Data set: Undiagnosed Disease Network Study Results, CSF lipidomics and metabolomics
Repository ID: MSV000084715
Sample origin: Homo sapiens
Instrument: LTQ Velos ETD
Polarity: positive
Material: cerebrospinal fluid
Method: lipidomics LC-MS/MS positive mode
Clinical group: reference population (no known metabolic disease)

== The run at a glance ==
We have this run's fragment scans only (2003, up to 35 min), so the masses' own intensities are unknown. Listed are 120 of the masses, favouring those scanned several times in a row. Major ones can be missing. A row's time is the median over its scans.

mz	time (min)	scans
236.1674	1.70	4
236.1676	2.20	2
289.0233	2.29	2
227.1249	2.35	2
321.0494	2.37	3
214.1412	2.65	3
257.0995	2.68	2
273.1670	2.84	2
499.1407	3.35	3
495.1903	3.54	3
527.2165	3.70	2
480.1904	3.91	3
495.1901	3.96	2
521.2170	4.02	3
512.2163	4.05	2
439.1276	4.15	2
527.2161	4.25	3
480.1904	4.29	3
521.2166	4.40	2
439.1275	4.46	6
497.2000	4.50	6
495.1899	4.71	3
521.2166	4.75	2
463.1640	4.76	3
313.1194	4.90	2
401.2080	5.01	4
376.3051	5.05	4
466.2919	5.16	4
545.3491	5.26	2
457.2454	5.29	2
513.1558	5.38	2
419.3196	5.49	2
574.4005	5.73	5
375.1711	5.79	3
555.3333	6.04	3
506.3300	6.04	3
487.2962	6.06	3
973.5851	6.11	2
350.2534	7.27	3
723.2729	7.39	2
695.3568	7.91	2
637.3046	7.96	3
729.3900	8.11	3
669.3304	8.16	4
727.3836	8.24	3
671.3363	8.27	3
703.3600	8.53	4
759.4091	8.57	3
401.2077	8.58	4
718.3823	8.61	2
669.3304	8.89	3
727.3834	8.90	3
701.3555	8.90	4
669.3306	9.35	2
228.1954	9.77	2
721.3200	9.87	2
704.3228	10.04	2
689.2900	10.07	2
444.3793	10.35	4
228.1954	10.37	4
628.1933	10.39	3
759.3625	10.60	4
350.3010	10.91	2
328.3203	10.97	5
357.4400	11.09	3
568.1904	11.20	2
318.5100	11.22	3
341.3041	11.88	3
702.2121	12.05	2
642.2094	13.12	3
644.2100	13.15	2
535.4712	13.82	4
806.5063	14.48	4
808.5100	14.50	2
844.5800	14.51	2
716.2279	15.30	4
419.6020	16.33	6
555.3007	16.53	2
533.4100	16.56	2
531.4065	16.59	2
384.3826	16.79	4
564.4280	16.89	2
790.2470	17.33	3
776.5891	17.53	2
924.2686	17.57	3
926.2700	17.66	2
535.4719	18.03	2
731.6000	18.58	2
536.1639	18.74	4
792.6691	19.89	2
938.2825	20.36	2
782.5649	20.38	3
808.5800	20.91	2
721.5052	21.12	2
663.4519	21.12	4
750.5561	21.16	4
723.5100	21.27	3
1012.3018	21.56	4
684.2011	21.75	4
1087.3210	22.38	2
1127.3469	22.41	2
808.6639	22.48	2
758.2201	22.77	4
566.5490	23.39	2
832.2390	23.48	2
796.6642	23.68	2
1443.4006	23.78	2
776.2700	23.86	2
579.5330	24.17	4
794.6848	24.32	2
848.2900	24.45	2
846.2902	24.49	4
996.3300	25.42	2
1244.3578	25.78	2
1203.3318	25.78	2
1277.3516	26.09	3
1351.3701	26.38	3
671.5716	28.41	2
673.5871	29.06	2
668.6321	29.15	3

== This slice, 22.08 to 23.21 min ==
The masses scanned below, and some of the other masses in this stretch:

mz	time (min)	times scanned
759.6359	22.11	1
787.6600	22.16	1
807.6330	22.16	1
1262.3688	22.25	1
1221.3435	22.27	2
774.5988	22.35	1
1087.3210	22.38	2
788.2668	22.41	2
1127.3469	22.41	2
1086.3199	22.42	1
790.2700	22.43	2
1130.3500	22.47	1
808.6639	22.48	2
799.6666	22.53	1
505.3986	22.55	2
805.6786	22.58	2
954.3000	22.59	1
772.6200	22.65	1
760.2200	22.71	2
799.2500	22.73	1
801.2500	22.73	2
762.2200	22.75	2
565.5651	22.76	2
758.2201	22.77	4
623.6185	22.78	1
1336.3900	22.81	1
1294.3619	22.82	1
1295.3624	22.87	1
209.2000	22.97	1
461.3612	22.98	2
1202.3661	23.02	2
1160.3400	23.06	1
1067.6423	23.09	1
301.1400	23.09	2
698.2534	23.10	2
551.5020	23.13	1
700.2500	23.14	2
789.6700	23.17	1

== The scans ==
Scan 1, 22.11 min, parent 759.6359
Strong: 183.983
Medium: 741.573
Ion formula probably C43H88N2O6P+. This scan alone may not settle the call. Much of the strong signal is not assigned to this ion.

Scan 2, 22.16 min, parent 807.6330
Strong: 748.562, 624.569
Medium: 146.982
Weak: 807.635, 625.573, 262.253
Tentatively the lipid SM 40:2;O2 (C45H89N2O6P, [M+Na]+).
Peaks: 146.982: C2H5NaO4P+ | 624.569: C40H75NNaO2+ | 748.562: C42H80NNaO6P+ loss of C3H9N | 807.635: precursor

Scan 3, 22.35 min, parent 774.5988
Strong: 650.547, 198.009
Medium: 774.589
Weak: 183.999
Ion formula probably C43H85NO8P+.

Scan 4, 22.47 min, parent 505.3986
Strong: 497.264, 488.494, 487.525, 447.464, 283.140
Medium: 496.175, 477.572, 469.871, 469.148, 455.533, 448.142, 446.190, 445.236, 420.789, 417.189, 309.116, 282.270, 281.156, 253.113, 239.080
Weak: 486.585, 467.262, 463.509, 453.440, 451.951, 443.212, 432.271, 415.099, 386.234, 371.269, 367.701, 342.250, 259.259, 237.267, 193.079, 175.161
Ion formula probably C30H53N2O4+. This scan alone may not settle the call. Much of the strong signal is not assigned to this ion.

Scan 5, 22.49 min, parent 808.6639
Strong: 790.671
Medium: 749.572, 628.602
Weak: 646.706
Ion formula probably C48H90NO8+. Much of the strong signal is not assigned to this ion.

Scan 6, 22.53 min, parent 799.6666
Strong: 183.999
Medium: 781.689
The ion is C46H92N2O6P+. This scan alone may not settle the call.

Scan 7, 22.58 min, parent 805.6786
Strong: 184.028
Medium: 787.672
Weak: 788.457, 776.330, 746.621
The ion is C45H94N2O7P+. This scan alone may not settle the call.

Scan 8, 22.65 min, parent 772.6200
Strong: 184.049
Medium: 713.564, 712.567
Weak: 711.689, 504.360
Tentatively the lipid PC O-36:2 (C44H86NO7P, [M+H]+). This scan alone may not settle the call.
Peaks: 712.567: C41H79NO6P+ loss of C3H8O

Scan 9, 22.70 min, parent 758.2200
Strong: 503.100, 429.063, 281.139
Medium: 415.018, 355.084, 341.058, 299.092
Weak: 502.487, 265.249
Likely siloxane background ion. This scan alone may not settle the call.

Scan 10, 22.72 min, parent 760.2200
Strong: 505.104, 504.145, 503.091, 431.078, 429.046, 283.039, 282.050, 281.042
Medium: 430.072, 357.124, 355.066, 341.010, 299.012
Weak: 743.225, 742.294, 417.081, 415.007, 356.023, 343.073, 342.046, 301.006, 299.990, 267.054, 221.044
Likely siloxane background ion. This scan alone may not settle the call.

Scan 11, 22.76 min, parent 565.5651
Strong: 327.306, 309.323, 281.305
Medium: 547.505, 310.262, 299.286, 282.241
The ion is C36H73N2O2+. This scan alone may not settle the call. Much of the strong signal is not assigned to this ion.

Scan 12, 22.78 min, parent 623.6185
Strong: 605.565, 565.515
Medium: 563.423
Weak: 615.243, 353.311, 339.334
Likely inorganic or metal-containing ion. This scan alone may not settle the call.

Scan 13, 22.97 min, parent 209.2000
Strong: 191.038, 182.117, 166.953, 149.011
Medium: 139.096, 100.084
Ion formula probably C13H25N2+. This scan alone may not settle the call. Much of the strong signal is not assigned to this ion.

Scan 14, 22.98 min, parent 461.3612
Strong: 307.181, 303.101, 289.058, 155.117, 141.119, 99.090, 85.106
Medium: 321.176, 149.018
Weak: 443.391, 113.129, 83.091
The ion is C29H49O4+. This scan alone may not settle the call. Much of the strong signal is not assigned to this ion.

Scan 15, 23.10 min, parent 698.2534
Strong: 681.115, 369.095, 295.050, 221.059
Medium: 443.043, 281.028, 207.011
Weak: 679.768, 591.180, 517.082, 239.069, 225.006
Likely siloxane background ion. This scan alone may not settle the call.

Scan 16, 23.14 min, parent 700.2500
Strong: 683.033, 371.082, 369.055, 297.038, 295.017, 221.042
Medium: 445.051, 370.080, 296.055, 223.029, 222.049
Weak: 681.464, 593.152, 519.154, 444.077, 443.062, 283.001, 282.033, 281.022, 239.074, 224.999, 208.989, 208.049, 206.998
Likely siloxane background ion. This scan alone may not settle the call.

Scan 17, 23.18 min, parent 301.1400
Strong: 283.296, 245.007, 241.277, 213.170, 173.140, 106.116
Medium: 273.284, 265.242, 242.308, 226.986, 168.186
The ion is C16H22NaO4+. This ion alone may not settle the call.

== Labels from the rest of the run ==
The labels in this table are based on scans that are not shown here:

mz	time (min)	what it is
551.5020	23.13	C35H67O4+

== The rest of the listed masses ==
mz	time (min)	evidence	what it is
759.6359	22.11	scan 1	tentatively C43H88N2O6P+ (the spectrum may be mixed)
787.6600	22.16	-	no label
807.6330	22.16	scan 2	tentatively SM 40:2;O2, C45H89N2O6P [M+Na]+
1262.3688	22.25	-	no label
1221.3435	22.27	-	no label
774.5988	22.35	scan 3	tentatively C43H85NO8P+
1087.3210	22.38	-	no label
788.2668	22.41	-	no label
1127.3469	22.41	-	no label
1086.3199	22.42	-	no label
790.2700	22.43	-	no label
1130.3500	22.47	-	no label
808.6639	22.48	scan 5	tentatively C48H90NO8+ (the spectrum may be mixed)
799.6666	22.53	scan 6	probably C46H92N2O6P+
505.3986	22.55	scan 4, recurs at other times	tentatively C30H53N2O4+ (the spectrum may be mixed) (perhaps background, or a peak's tail)
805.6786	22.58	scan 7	probably C45H94N2O7P+
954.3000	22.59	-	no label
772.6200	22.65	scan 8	tentatively PC O-36:2, C44H86NO7P [M+H]+
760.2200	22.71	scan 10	probably a siloxane background ion
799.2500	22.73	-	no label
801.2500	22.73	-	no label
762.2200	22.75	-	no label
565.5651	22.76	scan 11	probably C36H73N2O2+ (the spectrum may be mixed)
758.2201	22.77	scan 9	probably a siloxane background ion
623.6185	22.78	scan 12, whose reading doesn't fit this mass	no label
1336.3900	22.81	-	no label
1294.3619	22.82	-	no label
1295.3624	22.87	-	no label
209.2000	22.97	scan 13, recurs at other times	tentatively C13H25N2+ (the spectrum may be mixed) (perhaps background, or a peak's tail)
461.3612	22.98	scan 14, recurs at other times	probably C29H49O4+ (the spectrum may be mixed) (perhaps background, or a peak's tail)
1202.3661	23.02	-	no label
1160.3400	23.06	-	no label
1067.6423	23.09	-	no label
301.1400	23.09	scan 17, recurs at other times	probably C16H22NaO4+ (perhaps background, or a peak's tail)
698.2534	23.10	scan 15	probably a siloxane background ion
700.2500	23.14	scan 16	probably a siloxane background ion
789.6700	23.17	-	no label